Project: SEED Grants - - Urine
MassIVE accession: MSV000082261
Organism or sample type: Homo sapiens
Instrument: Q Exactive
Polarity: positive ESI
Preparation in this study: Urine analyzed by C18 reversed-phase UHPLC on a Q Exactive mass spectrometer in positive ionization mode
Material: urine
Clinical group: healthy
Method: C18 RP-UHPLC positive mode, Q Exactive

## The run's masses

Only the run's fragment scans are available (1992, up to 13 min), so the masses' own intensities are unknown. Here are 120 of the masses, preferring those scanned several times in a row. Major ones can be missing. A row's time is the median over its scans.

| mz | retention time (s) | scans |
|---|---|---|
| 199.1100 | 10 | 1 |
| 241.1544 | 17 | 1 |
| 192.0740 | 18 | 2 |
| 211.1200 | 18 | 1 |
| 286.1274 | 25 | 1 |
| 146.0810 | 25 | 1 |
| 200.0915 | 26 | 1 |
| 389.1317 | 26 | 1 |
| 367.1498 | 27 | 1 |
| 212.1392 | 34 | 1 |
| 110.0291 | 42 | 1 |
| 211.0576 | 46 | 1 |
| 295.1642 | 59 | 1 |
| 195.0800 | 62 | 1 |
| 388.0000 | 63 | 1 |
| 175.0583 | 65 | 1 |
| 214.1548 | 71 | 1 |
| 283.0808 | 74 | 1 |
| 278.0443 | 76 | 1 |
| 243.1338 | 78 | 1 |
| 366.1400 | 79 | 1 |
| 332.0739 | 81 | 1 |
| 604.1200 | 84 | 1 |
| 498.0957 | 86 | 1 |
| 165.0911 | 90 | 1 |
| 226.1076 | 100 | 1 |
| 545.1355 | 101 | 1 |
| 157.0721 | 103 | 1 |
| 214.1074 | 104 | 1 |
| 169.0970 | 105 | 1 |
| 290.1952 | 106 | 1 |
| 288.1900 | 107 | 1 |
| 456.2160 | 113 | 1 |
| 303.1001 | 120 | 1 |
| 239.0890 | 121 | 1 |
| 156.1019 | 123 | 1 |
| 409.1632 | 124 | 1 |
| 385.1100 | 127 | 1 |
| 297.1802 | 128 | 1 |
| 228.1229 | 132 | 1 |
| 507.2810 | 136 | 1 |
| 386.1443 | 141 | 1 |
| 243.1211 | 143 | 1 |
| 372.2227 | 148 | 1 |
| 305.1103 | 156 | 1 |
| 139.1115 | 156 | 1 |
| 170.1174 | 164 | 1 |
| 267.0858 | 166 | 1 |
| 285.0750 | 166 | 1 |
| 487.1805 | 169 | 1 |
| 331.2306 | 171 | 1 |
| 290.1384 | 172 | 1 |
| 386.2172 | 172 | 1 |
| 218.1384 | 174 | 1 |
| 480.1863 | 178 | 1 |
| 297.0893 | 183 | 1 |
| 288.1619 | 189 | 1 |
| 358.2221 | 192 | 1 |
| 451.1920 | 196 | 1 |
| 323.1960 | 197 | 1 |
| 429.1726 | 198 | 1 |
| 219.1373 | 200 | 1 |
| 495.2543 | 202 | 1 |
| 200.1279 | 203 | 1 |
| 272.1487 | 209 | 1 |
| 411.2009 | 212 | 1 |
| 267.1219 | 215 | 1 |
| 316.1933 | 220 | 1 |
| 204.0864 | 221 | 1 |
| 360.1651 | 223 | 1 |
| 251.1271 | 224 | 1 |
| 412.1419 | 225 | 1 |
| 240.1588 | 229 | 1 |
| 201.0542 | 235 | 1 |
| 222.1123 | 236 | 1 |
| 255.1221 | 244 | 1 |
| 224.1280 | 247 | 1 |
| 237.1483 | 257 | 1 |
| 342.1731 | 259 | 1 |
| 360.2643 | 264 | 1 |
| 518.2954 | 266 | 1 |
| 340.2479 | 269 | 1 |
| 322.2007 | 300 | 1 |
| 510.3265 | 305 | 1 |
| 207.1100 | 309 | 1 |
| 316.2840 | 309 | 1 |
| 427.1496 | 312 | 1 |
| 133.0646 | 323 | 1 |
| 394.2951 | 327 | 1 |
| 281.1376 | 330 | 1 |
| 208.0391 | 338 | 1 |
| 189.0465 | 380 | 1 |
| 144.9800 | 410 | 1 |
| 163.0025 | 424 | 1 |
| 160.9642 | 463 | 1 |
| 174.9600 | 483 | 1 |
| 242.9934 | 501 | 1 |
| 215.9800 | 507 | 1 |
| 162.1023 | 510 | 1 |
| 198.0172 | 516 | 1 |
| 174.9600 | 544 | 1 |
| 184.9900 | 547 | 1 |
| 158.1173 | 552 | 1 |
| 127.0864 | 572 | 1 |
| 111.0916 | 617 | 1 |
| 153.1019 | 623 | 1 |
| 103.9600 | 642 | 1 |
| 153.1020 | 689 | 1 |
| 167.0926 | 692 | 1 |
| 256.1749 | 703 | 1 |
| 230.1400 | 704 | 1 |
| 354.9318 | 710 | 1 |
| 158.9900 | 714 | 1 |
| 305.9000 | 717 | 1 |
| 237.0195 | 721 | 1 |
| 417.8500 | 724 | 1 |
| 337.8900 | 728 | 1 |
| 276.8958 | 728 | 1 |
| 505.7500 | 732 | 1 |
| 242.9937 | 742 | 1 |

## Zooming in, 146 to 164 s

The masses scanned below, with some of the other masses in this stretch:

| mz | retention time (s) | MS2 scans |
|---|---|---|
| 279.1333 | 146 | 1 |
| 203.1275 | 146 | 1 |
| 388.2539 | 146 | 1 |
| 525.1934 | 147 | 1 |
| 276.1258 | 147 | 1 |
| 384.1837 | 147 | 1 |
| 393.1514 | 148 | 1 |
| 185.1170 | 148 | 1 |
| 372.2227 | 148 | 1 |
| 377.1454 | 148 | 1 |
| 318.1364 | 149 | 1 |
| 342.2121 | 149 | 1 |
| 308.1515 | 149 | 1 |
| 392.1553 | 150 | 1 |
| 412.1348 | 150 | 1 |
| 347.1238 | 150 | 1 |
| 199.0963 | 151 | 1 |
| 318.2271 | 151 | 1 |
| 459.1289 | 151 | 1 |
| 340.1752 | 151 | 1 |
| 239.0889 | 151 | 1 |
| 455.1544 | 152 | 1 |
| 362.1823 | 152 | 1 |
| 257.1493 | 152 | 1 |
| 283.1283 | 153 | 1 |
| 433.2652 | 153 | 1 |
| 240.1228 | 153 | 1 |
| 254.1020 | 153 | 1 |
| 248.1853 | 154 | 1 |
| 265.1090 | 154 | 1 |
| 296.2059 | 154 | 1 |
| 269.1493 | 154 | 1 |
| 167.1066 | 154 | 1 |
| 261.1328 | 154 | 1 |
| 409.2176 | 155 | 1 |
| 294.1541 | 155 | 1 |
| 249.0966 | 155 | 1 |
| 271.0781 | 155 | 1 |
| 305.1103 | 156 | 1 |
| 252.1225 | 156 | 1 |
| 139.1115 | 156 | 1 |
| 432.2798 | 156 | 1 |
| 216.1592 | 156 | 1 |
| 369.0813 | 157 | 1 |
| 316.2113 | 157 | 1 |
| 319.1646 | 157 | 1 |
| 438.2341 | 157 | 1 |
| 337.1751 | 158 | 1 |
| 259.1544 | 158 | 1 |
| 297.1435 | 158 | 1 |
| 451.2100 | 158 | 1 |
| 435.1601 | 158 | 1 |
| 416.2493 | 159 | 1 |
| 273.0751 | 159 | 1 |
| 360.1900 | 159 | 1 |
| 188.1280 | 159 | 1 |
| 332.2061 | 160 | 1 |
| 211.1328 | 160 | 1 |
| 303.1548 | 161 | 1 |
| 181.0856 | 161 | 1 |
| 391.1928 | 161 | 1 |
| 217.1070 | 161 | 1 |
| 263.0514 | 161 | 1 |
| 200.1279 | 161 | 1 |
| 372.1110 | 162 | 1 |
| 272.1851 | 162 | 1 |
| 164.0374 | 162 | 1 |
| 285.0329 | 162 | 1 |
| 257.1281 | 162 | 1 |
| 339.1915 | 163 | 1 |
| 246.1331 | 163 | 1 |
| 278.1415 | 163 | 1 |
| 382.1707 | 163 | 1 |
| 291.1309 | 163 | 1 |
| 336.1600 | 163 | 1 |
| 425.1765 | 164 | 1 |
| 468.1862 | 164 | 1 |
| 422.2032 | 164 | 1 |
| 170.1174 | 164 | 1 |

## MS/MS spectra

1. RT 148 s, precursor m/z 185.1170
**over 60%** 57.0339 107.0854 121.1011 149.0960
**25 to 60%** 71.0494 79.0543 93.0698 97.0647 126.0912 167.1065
The ion is C10H17O3+.
Fragment ions:
  57.0339 = C3H5O+
  71.0494 = C4H7O+
  79.0543 = C6H7+
  93.0698 = C7H9+ (loss of C3H8O3)
  97.0647 = C6H9O+ (loss of C4H8O2)
  107.0854 = C8H11+ (loss of C2H6O3)
  121.1011 = C9H13+ (loss of CH2O2 + H2O)
  149.0960 = C10H13O+ (loss of 2 H2O)
  167.1065 = C10H15O2+ (loss of H2O)

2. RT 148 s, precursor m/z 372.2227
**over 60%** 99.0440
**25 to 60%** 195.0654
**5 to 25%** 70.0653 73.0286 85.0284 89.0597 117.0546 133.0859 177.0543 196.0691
Small ions: 133.0859 C6H13O3+, 117.0546 C5H9O3+, 99.0440 C5H7O2+, 89.0597 C4H9O2+, 85.0284 C4H5O2+, 73.0286 C3H5O2+, 70.0653 C4H8N+.

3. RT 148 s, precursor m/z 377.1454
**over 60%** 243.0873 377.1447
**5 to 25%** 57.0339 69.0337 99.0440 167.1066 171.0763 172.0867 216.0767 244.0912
[M+H]+ of Riboflavin (C17H20N4O6); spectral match. Cc1cc2nc3c(=O)[nH]c(=O)nc-3n(CC(O)C(O)C(O)CO)c2cc1C. Compound class: Organoheterocyclic compounds / Pteridines and derivatives.
Fragment ions:
  57.0339 = C3H5O+
  69.0337 = C4H5O+
  99.0440 = C5H7O2+
  172.0867 = C10H10N3+
  216.0767 = C11H10N3O2+
  243.0873 = C12H11N4O2+
  377.1447 = precursor

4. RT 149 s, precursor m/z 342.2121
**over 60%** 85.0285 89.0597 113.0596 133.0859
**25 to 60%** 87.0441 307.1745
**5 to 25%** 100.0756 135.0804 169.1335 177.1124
Ion C14H32NO8+, likely [M+NH4]+ of C14H28O8; structure open. Likely class: Organooxygen compounds.
Fragment ions:
  85.0285 = C4H5O2+
  87.0441 = C4H7O2+
  89.0597 = C4H9O2+
  113.0596 = C6H9O2+
  133.0859 = C6H13O3+
  135.0804 = C9H11O+
  177.1124 = C8H17O4+
  307.1745 = C14H27O7+ (loss of H2O + NH3)

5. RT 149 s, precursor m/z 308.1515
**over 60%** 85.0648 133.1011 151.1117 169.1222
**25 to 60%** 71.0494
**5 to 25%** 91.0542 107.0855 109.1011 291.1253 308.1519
The ion is C13H26NO5S+. Likely class: Carboxylic acids and derivatives.
Fragment ions:
  71.0494 = C4H7O+
  85.0648 = C5H9O+
  91.0542 = C7H7+
  107.0855 = C8H11+
  109.1011 = C8H13+
  133.1011 = C10H13+
  151.1117 = C10H15O+
  169.1222 = C10H17O2+
  291.1253 = C13H23O5S+ (loss of NH3)
  308.1519 = precursor

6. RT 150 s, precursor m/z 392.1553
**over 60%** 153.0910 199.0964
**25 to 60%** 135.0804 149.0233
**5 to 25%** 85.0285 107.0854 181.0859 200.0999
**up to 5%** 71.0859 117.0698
Ion C16H26NO10+, likely [M+NH4]+ of C16H22O10; structure open.
Fragment ions:
  71.0859 = C5H11+
  85.0285 = C4H5O2+
  107.0854 = C8H11+
  117.0698 = C9H9+
  135.0804 = C9H11O+
  149.0233 = C8H5O3+
  153.0910 = C9H13O2+
  181.0859 = C10H13O3+
  199.0964 = C10H15O4+

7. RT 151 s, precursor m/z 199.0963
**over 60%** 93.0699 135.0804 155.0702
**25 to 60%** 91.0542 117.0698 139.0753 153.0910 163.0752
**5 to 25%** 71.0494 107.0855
The ion is C10H15O4+.
Fragment ions:
  71.0494 = C4H7O+
  91.0542 = C7H7+
  93.0699 = C7H9+
  107.0855 = C8H11+ (loss of C2H4O4)
  117.0698 = C9H9+
  135.0804 = C9H11O+ (loss of CH2O2 + H2O)
  139.0753 = C8H11O2+ (loss of C2H4O2)
  153.0910 = C9H13O2+ (loss of CH2O2)
  155.0702 = C8H11O3+ (loss of C2H4O)
  163.0752 = C10H11O2+ (loss of 2 H2O)

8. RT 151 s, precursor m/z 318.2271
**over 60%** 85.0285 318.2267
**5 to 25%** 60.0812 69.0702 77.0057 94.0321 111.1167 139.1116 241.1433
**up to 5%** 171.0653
Fragments are those of a acylcarnitine. Mass fits CAR 9:0;O, C16H31NO5, as [M+H]+. The places of the oxygens and of any double bond are not determined.
Fragment ions:
  60.0812 = C3H10N+
  69.0702 = C5H9+
  85.0285 = C4H5O2+
  111.1167 = C8H15+
  139.1116 = C9H15O+
  171.0653 = C8H11O4+
  241.1433 = C13H21O4+
  318.2267 = precursor

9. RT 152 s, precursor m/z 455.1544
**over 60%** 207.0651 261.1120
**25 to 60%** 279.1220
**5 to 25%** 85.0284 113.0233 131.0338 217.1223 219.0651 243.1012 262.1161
The ion is C21H27O11+.
Fragment ions:
  85.0284 = C4H5O2+
  113.0233 = C5H5O3+
  131.0338 = C5H7O4+
  207.0651 = C11H11O4+
  217.1223 = C14H17O2+
  219.0651 = C12H11O4+
  243.1012 = C15H15O3+
  261.1120 = C15H17O4+
  279.1220 = C15H19O5+

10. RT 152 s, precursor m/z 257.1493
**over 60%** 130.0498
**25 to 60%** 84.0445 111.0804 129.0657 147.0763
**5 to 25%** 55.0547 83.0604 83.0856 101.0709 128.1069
Ion C12H21N2O4+, likely [M+H]+ of C12H20N2O4; structure open. Likely class: Carboxylic acids and derivatives.
Structure candidates for C12H20N2O4 [M+H]+, most likely first:
  N(2)-[(2E)-3-methylhex-2-enoyl]-glutamine, CCCC(C)=CC(=O)NC(CCC(N)=O)C(=O)O: 0.17
  5-amino-2-(hept-2-enoylamino)-5-oxopentanoic acid, CCCCC=CC(=O)NC(CCC(N)=O)C(=O)O (in silico): 0.06
  none of these: 0.77
Fragment ions:
  55.0547 = C4H7+
  83.0604 = C4H7N2+
  83.0856 = C6H11+
  84.0445 = C4H6NO+
  101.0709 = C4H9N2O+
  111.0804 = C7H11O+
  128.1069 = C7H14NO+
  129.0657 = C5H9N2O2+
  130.0498 = C5H8NO3+
  147.0763 = C5H11N2O3+

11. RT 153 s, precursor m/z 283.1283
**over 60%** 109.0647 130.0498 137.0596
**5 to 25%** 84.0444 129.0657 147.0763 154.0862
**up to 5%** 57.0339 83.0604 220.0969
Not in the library, but it fragments like a known compound (CC=CC=CC(=O)NC(CCC(N)=O)C(=O)O) offset by +42.0106 = +C2H2O. Likely C13H18N2O5, observed as [M+H]+. The scaffold is a hypothesis.
Fragment ions:
  57.0339 = C3H5O+
  83.0604 = C4H7N2+
  84.0444 = C4H6NO+
  109.0647 = C7H9O+
  129.0657 = C5H9N2O2+
  130.0498 = C5H8NO3+
  137.0596 = C8H9O2+
  147.0763 = C5H11N2O3+
  154.0862 = C8H12NO2+

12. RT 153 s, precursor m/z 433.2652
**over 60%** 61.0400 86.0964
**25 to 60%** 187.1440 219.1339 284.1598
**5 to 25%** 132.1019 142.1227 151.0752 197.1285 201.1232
Ion C19H37N4O7+, likely [M+H]+ of C19H36N4O7; structure open. Likely class: Polypeptides.
Fragment ions:
  86.0964 = C5H12N+
  132.1019 = C6H14NO2+
  142.1227 = C8H16NO+
  151.0752 = C9H11O2+
  187.1440 = C9H19N2O2+
  197.1285 = C10H17N2O2+
  201.1232 = C9H17N2O3+
  219.1339 = C9H19N2O4+
  284.1598 = C13H22N3O4+

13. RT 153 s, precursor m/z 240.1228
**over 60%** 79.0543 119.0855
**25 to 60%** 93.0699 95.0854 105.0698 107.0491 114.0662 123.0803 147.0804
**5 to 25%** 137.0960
Appears at about the same time as scan 10, and the two masses fit one molecule, C12H20N2O4, as [M+H]+ there and [M+H-NH3]+ here. Without that clue: A weak lead: FA 10:3;O amide of glycine, C12H17NO4, [M+H]+.
Fragment ions:
  79.0543 = C6H7+
  93.0699 = C7H9+
  95.0854 = C7H11+
  105.0698 = C8H9+
  107.0491 = C7H7O+
  119.0855 = C9H11+
  123.0803 = C8H11O+
  137.0960 = C9H13O+
  147.0804 = C10H11O+ (loss of C2H7NO3)

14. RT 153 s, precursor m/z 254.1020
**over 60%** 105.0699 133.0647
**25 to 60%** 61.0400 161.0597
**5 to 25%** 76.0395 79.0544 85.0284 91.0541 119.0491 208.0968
Ion C12H16NO5+, likely [M+H]+ of C12H15NO5; structure open. Likely class: Carboxylic acids and derivatives.
Fragment ions:
  76.0395 = C2H6NO2+
  79.0544 = C6H7+
  85.0284 = C4H5O2+
  91.0541 = C7H7+
  105.0699 = C8H9+
  119.0491 = C8H7O+
  133.0647 = C9H9O+
  161.0597 = C10H9O2+ (loss of C2H7NO3)
  208.0968 = C11H14NO3+ (loss of CH2O2)

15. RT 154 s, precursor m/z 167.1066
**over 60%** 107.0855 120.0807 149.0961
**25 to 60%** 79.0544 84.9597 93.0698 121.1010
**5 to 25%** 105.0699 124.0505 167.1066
Neutral losses: H2O to 149.0961, CH2O2 to 121.1010, C2H4O2 to 107.0855. Small ions: 149.0961 C10H13O+, 124.0505 C5H6N3O+, 121.1010 C9H13+, 120.0807 C8H10N+, 107.0855 C8H11+, 105.0699 C8H9+, 93.0698 C7H9+, 79.0544 C6H7+. Often a marker: 120.0807 (phenylalanine immonium); isomers are possible.

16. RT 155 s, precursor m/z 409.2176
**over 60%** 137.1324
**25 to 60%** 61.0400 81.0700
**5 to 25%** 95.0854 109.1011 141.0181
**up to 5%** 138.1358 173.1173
Ion formula probably C17H33N2O9+. Another ion of the same compound would help confirm this.
Fragment ions:
  81.0700 = C6H9+
  95.0854 = C7H11+
  109.1011 = C8H13+
  137.1324 = C10H17+
  141.0181 = C6H5O4+
  173.1173 = C9H17O3+

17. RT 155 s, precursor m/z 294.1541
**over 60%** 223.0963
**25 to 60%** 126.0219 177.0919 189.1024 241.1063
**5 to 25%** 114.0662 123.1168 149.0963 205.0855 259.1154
Ion formula probably C12H24NO7+.
Fragment ions:
  123.1168 = C9H15+
  149.0963 = C10H13O+
  177.0919 = C11H13O2+
  205.0855 = C12H13O3+
  223.0963 = C12H15O4+
  241.1063 = C12H17O5+ (loss of 2 H2O + NH3)

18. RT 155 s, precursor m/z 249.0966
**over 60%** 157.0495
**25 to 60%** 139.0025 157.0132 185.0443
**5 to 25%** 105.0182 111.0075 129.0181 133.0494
Ion C10H17O7+, likely [M+H]+ of C10H16O7; structure open. Likely class: Carboxylic acids and derivatives.
Fragment ions:
  105.0182 = C3H5O4+
  111.0075 = C5H3O3+
  129.0181 = C5H5O4+
  133.0494 = C5H9O4+
  157.0495 = C7H9O4+ (loss of C3H8O3)
  185.0443 = C8H9O5+

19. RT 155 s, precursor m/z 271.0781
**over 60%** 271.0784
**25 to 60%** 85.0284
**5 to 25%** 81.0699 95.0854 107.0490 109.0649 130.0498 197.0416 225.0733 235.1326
Appears at about the same time as scan 18, and together they fit one molecule, C10H16O7, as [M+H]+ there and [M+Na]+ here. The ion is then C10H16NaO7+.
Structure candidates for C10H16O7 [M+Na]+, most likely first:
  CCOC(=O)CC(O)(CC(=O)OCC)C(=O)O: 0.26
  5-ethoxy-3-ethoxycarbonyl-3-hydroxy-5-oxopentanoic acid, CCOC(=O)CC(O)(CC(=O)O)C(=O)OCC: 0.12
  none of these: 0.62
Fragment ions:
  81.0699 = C6H9+
  85.0284 = C4H5O2+
  95.0854 = C7H11+
  107.0490 = C7H7O+
  109.0649 = C7H9O+
  197.0416 = C7H10NaO5+ (loss of C3H6O2)
  225.0733 = C9H14NaO5+ (loss of CH2O2)
  271.0784 = precursor

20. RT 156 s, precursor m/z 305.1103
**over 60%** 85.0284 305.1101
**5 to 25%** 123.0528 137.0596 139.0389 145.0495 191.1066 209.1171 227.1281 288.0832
Appears at about the same time as scan 11, and the two masses fit one molecule, C13H18N2O5, as [M+H]+ there and [M+Na]+ here. So this ion is probably C13H18N2NaO5+.
Fragment ions:
  85.0284 = C4H5O2+
  123.0528 = C4H8N2NaO+
  137.0596 = C8H9O2+
  139.0389 = C7H7O3+
  145.0495 = C6H9O4+
  191.1066 = C12H15O2+
  209.1171 = C12H17O3+ (loss of CHN2NaO2)
  288.0832 = C13H15NNaO5+ (loss of NH3)
  305.1101 = precursor

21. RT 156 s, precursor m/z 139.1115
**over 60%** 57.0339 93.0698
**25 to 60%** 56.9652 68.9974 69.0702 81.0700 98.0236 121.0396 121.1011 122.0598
Ion C9H15O+, likely [M+H]+ of C9H14O; structure open.
Fragment ions:
  57.0339 = C3H5O+ (loss of C6H10)
  69.0702 = C5H9+ (loss of C4H6O)
  81.0700 = C6H9+ (loss of C3H6O)
  93.0698 = C7H9+ (loss of C2H6O)
  121.1011 = C9H13+ (loss of H2O)

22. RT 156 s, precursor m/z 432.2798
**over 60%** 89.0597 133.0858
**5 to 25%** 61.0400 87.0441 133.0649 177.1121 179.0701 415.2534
Likely Nonaethylene glycol, OCCOCCOCCOCCOCCOCCOCCOCCOCCO (C18H38O10, [M+NH4]+). Likely class: Organooxygen compounds.
Structure candidates for C18H38O10 [M+NH4]+, most likely first:
  Nonaethylene glycol, OCCOCCOCCOCCOCCOCCOCCOCCOCCO: 0.86
  none of these: 0.14
Fragment ions:
  87.0441 = C4H7O2+
  89.0597 = C4H9O2+
  133.0649 = C9H9O+
  133.0858 = C6H13O3+
  177.1121 = C8H17O4+
  179.0701 = C10H11O3+
  415.2534 = C18H39O10+ (loss of NH3)

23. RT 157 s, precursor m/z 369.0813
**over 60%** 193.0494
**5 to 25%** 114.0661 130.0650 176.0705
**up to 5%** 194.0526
Neutral losses: C6H8O6 to 193.0494. Small ions: 130.0650 C9H8N+, 114.0661 C4H8N3O+.

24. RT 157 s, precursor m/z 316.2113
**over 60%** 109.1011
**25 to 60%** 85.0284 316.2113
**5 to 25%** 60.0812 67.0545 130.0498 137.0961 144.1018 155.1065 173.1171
A weak lead: CAR 9:1;O, C16H29NO5, [M+H]+.
Fragment ions:
  60.0812 = C3H10N+
  67.0545 = C5H7+
  85.0284 = C4H5O2+
  109.1011 = C8H13+
  130.0498 = C5H8NO3+
  137.0961 = C9H13O+
  144.1018 = C7H14NO2+
  155.1065 = C9H15O2+
  173.1171 = C9H17O3+
  316.2113 = precursor

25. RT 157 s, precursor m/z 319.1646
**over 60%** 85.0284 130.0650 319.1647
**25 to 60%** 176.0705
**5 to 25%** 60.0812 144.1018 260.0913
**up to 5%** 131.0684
[M+H]+ of C17H22N2O4; best candidate, uncertain: C[N+](C)(C)CC(CC(=O)[O-])OC(=O)Cc1c[nH]c2ccccc12. Likely class: Indoles and derivatives.
Structure candidates for C17H22N2O4 [M+H]+, most likely first:
  C[N+](C)(C)CC(CC(=O)[O-])OC(=O)Cc1c[nH]c2ccccc12: 0.63
  none of these: 0.37
Fragment ions:
  60.0812 = C3H10N+
  85.0284 = C4H5O2+
  130.0650 = C9H8N+
  144.1018 = C7H14NO2+
  176.0705 = C10H10NO2+
  260.0913 = C14H14NO4+ (loss of C3H9N)
  319.1647 = precursor

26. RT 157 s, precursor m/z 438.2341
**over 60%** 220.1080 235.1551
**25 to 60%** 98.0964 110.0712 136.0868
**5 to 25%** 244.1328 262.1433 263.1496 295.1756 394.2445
Neutral losses: CO2 to 394.2445, C8H13NO5 to 235.1551. Small ions: 136.0868 C7H10N3+, 110.0712 C5H8N3+, 98.0964 C6H12N+. Often a marker: 110.0712 (histidine immonium); isomers are possible. Tentative formulas, best first: C20H32N5O6+ 0.27.

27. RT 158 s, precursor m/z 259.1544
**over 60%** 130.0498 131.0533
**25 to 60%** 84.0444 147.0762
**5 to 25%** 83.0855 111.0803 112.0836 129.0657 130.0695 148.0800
Small ions: 111.0803 C7H11O+, 84.0444 C4H6NO+, 83.0855 C6H11+. Often a marker: 84.0444 (glutamate or glutamine fragment); isomers are possible.

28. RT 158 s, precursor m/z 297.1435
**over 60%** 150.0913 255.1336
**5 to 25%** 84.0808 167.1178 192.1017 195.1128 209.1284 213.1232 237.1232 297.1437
Ion formula probably C14H21N2O5+.
Fragment ions:
  84.0808 = C5H10N+
  150.0913 = C9H12NO+
  167.1178 = C9H15N2O+
  192.1017 = C11H14NO2+
  195.1128 = C10H15N2O2+
  209.1284 = C11H17N2O2+ (loss of C3H4O3)
  213.1232 = C10H17N2O3+ (loss of C4H4O2)
  237.1232 = C12H17N2O3+ (loss of C2H4O2)
  255.1336 = C12H19N2O4+ (loss of C2H2O)
  297.1437 = precursor

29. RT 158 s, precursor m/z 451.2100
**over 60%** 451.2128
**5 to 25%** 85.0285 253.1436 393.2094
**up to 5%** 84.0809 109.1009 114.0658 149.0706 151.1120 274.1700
Small ions: 151.1120 C10H15O+, 114.0658 C4H8N3O+, 109.1009 C8H13+, 85.0285 C4H5O2+, 84.0809 C5H10N+.

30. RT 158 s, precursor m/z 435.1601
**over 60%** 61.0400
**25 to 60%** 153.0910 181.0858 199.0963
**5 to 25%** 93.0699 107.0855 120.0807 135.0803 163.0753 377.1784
Tentative formulas, best first: C17H27N2O11+ 0.87. Top candidate: [M+H]+ of C17H26N2O11. Assuming C17H27N2O11+: assigned ions: 199.0963 C10H15O4+, 181.0858 C10H13O3+, 163.0753 C10H11O2+, 153.0910 C9H13O2+, 135.0803 C9H11O+, 120.0807 C8H10N+, 107.0855 C8H11+, 93.0699 C7H9+.

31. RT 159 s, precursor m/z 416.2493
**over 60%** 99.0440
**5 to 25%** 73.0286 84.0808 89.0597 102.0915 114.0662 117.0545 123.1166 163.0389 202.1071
Tentative formulas, best first: C18H34N5O6+ 0.81. Top candidate: [M+H]+ of C18H33N5O6. Assuming C18H34N5O6+: peaks explained: 202.1071 C9H16NO4+, 163.0389 C9H7O3+, 123.1166 C9H15+, 117.0545 C5H9O3+, 114.0662 C4H8N3O+, 102.0915 C5H12NO+, 99.0440 C5H7O2+, 89.0597 C4H9O2+, 84.0808 C5H10N+, 73.0286 C3H5O2+.

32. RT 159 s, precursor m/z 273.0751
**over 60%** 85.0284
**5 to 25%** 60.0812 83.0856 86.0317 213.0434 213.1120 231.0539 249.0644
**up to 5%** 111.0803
Ion formula probably C10H16NaO7+. What was isolated is the M+2 isotope of that ion.

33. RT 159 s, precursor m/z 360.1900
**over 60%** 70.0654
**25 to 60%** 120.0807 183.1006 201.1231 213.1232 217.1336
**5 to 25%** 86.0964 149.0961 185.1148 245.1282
Likely Phe-Pro-Pro, NC(Cc1ccccc1)C(=O)N1CCCC1C(=O)N1CCCC1C(=O)O or a close isomer (C19H25N3O4, [M+H]+). Likely class: Polypeptides.
Fragment ions:
  70.0654 = C4H8N+
  86.0964 = C5H12N+
  120.0807 = C8H10N+
  149.0961 = C10H13O+
  183.1006 = C10H15O3+
  201.1231 = C9H17N2O3+
  213.1232 = C10H17N2O3+
  217.1336 = C13H17N2O+
  245.1282 = C14H17N2O2+

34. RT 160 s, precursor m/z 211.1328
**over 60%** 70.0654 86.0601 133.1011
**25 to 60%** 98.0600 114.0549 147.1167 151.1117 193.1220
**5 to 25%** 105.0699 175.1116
Neutral losses: H2O to 193.1220, 2 H2O to 175.1116, C2H4O2 to 151.1117, CH2O2 + H2O to 147.1167. Small ions: 151.1117 C10H15O+, 147.1167 C11H15+, 133.1011 C10H13+, 105.0699 C8H9+.

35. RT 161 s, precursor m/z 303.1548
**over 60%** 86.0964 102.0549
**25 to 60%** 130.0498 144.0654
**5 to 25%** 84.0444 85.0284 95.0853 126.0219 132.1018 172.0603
Ion C13H23N2O6+, likely [M+H]+ of C13H22N2O6; structure open. Likely class: Carboxylic acids and derivatives.
Fragment ions:
  84.0444 = C4H6NO+
  85.0284 = C4H5O2+
  86.0964 = C5H12N+
  95.0853 = C7H11+
  102.0549 = C4H8NO2+
  130.0498 = C5H8NO3+
  132.1018 = C6H14NO2+
  144.0654 = C6H10NO3+
  172.0603 = C7H10NO4+

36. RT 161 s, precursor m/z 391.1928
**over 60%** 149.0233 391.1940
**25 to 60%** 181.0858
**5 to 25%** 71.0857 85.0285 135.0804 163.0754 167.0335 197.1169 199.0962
Ion formula probably C16H32NaO9+. Another ion of the same compound would help confirm this.
Fragment ions:
  71.0857 = C5H11+
  85.0285 = C4H5O2+
  135.0804 = C9H11O+
  149.0233 = C8H5O3+
  163.0754 = C10H11O2+
  167.0335 = C8H7O4+
  181.0858 = C10H13O3+
  197.1169 = C11H17O3+
  199.0962 = C10H15O4+
  391.1940 = precursor

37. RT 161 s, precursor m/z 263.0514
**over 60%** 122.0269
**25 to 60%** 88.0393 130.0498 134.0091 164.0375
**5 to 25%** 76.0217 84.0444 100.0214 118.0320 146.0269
Likely N-Acetyl-S-(N-allylthiocarbamoyl)-cysteine, C=CCNC(=S)SCC(NC(C)=O)C(=O)O (C9H14N2O3S2, [M+H]+). Likely class: Carboxylic acids and derivatives.
Structure candidates for C9H14N2O3S2 [M+H]+, most likely first:
  N-Acetyl-S-(N-allylthiocarbamoyl)-cysteine, C=CCNC(=S)SCC(NC(C)=O)C(=O)O: 0.74
  none of these: 0.26
Fragment ions:
  76.0217 = C2H6NS+
  84.0444 = C4H6NO+
  88.0393 = C3H6NO2+
  100.0214 = C4H6NS+
  118.0320 = C4H8NOS+
  122.0269 = C3H8NO2S+
  130.0498 = C5H8NO3+
  134.0091 = C4H8NS2+
  146.0269 = C5H8NO2S+
  164.0375 = C5H10NO3S+ (loss of C4H5NS)

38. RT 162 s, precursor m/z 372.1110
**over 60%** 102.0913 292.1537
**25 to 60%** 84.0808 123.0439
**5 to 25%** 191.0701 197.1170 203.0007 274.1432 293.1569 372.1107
Ion C16H22NO7S+, likely [M+H]+ of C16H21NO7S; structure open.
Structure candidates for C16H21NO7S [M+H]+, most likely first:
  O=C(CCC=Cc1ccc(O)c(OS(=O)(=O)O)c1)N1CCC(O)CC1: 0.40
  none of these: 0.60
Fragment ions:
  84.0808 = C5H10N+
  102.0913 = C5H12NO+
  123.0439 = C7H7O2+
  191.0701 = C11H11O3+
  197.1170 = C11H17O3+
  203.0007 = C7H7O5S+
  274.1432 = C16H20NO3+ (loss of H2O4S)
  292.1537 = C16H22NO4+ (loss of SO3)
  372.1107 = precursor

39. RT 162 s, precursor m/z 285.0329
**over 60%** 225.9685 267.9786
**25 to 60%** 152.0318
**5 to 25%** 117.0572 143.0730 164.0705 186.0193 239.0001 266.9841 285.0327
Elutes with scan 37, and together they fit one molecule, C9H14N2O3S2, as [M+H]+ there and [M+Na]+ here. The ion is then C9H14N2NaO3S2+.

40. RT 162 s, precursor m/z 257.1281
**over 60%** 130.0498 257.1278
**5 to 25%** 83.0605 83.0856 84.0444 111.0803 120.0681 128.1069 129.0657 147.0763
Ion formula probably C15H17N2O2+.

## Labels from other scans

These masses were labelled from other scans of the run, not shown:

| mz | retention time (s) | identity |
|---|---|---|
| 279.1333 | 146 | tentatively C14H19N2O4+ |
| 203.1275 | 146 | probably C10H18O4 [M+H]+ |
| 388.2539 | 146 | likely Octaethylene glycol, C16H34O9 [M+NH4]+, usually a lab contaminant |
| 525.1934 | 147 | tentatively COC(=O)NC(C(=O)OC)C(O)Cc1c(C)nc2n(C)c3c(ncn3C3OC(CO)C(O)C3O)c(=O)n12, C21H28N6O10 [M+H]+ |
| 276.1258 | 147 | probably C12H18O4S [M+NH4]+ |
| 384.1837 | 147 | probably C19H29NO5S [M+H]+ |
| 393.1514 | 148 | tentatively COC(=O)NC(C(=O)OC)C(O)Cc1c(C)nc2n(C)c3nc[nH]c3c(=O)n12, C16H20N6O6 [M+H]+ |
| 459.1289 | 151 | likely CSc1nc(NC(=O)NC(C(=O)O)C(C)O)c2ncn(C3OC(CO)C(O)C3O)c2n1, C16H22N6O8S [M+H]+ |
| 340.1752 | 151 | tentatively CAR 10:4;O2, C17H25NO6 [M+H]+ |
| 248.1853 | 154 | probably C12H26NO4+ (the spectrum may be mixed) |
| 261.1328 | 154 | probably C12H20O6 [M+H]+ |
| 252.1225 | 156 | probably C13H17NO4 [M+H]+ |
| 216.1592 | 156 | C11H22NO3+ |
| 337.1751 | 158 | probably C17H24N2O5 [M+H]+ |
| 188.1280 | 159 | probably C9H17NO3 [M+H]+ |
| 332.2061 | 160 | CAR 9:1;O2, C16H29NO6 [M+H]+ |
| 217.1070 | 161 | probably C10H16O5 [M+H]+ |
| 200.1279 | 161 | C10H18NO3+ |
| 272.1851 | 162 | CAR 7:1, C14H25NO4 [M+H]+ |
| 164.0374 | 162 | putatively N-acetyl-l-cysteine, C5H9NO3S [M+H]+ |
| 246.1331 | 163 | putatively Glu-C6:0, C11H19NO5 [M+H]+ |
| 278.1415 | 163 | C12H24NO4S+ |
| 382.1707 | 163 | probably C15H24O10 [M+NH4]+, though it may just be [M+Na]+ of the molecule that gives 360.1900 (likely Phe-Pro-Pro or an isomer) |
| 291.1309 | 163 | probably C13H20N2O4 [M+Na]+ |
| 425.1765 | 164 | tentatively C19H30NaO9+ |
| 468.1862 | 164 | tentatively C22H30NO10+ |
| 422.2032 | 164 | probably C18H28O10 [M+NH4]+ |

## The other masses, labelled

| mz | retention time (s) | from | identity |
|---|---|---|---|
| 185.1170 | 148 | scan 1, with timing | probably [M+H-H2O]+ of the molecule that gives 203.1275 (C10H18O4) |
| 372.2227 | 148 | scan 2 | unlabelled |
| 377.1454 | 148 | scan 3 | putatively Riboflavin, C17H20N4O6 [M+H]+ |
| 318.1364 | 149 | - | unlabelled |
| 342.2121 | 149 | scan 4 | probably C14H28O8 [M+NH4]+ |
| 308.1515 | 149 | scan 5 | C13H26NO5S+ |
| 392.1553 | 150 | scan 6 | probably C16H22O10 [M+NH4]+ |
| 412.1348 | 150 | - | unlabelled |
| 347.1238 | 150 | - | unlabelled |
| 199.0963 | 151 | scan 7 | C10H15O4+ |
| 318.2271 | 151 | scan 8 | CAR 9:0;O, C16H31NO5 [M+H]+ |
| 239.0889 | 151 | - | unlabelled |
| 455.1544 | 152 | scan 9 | C21H27O11+ |
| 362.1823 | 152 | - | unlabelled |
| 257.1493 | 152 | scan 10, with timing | probably [M+NH4]+ of the molecule that gives 240.1228 (tentatively FA 10:3;O amide of glycine) |
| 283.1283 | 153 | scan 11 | probably C13H18N2O5 [M+H]+ |
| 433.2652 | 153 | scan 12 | probably C19H36N4O7 [M+H]+ |
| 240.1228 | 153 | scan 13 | tentatively FA 10:3;O amide of glycine, C12H17NO4 [M+H]+ |
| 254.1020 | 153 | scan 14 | probably C12H15NO5 [M+H]+ |
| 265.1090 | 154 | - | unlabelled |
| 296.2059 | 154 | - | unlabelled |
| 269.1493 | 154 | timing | probably [M+NH4]+ of the molecule that gives 252.1225 (C13H17NO4) |
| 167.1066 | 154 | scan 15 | unlabelled |
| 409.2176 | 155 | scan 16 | tentatively C17H33N2O9+ |
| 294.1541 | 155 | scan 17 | tentatively C12H24NO7+ |
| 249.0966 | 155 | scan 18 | probably C10H16O7 [M+H]+ |
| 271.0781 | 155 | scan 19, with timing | probably [M+Na]+ of the molecule that gives 249.0966 (C10H16O7) |
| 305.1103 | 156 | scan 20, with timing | probably [M+Na]+ of the molecule that gives 283.1283 (C13H18N2O5) |
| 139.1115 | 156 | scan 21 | probably C9H14O [M+H]+ |
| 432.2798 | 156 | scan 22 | likely Nonaethylene glycol, C18H38O10 [M+NH4]+, usually a lab contaminant |
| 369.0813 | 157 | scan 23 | unlabelled |
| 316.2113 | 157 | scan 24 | tentatively CAR 9:1;O, C16H29NO5 [M+H]+ |
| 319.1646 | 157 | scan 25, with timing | tentatively C[N+](C)(C)CC(CC(=O)[O-])OC(=O)Cc1c[nH]c2ccccc12, C17H22N2O4 [M+H]+, though it may just be [M+H-H2O]+ of the molecule that gives 337.1751 (C17H24N2O5) |
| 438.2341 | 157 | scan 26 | unlabelled |
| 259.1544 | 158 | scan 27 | unlabelled |
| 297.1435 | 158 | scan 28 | tentatively C14H21N2O5+ |
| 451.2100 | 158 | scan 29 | unlabelled |
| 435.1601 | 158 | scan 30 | unlabelled |
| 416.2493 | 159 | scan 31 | unlabelled |
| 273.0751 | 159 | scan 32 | perhaps an isotope peak of C10H16NaO7+ |
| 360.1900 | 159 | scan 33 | likely Phe-Pro-Pro or an isomer, C19H25N3O4 [M+H]+ |
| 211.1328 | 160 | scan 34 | unlabelled |
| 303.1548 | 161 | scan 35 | probably C13H22N2O6 [M+H]+ |
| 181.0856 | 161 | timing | probably [M+H-2H2O]+ of the molecule that gives 217.1070 (C10H16O5) |
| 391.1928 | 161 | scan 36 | tentatively C16H32NaO9+ |
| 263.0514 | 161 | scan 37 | likely N-Acetyl-S-(N-allylthiocarbamoyl)-cysteine, C9H14N2O3S2 [M+H]+ |
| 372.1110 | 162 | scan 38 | probably C16H21NO7S [M+H]+ |
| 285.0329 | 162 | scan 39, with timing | probably [M+Na]+ of the molecule that gives 263.0514 (likely N-Acetyl-S-(N-allylthiocarbamoyl)-cysteine) |
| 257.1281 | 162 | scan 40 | tentatively C15H17N2O2+ |
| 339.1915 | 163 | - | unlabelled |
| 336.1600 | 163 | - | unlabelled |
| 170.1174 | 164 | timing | probably [M+H-H2O]+ of the molecule that gives 188.1280 (C9H17NO3) |

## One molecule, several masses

- At 146 s, 2 masses probably come from one molecule, C10H18O4: 203.1275 [M+H]+ and 185.1170 [M+H-H2O]+.
- At 153 s, 2 masses probably come from one molecule, C13H18N2O5: 283.1283 [M+H]+ and 305.1103 [M+Na]+.
- At 153 s, 2 masses probably come from one molecule, tentatively FA 10:3;O amide of glycine (C12H17NO4): 240.1228 [M+H]+ and 257.1493 [M+NH4]+.
- At 155 s, 2 masses probably come from one molecule, C10H16O7: 249.0966 [M+H]+ and 271.0781 [M+Na]+.
- At 156 s, 2 masses probably come from one molecule, C13H17NO4: 252.1225 [M+H]+ and 269.1493 [M+NH4]+.
- At 159 s, 2 masses probably come from one molecule, C9H17NO3: 188.1280 [M+H]+ and 170.1174 [M+H-H2O]+.
- At 161 s, 2 masses probably come from one molecule, C10H16O5: 217.1070 [M+H]+ and 181.0856 [M+H-2H2O]+.
- At 161 s, 2 masses probably come from one molecule, likely N-Acetyl-S-(N-allylthiocarbamoyl)-cysteine (C9H14N2O3S2): 263.0514 [M+H]+ and 285.0329 [M+Na]+.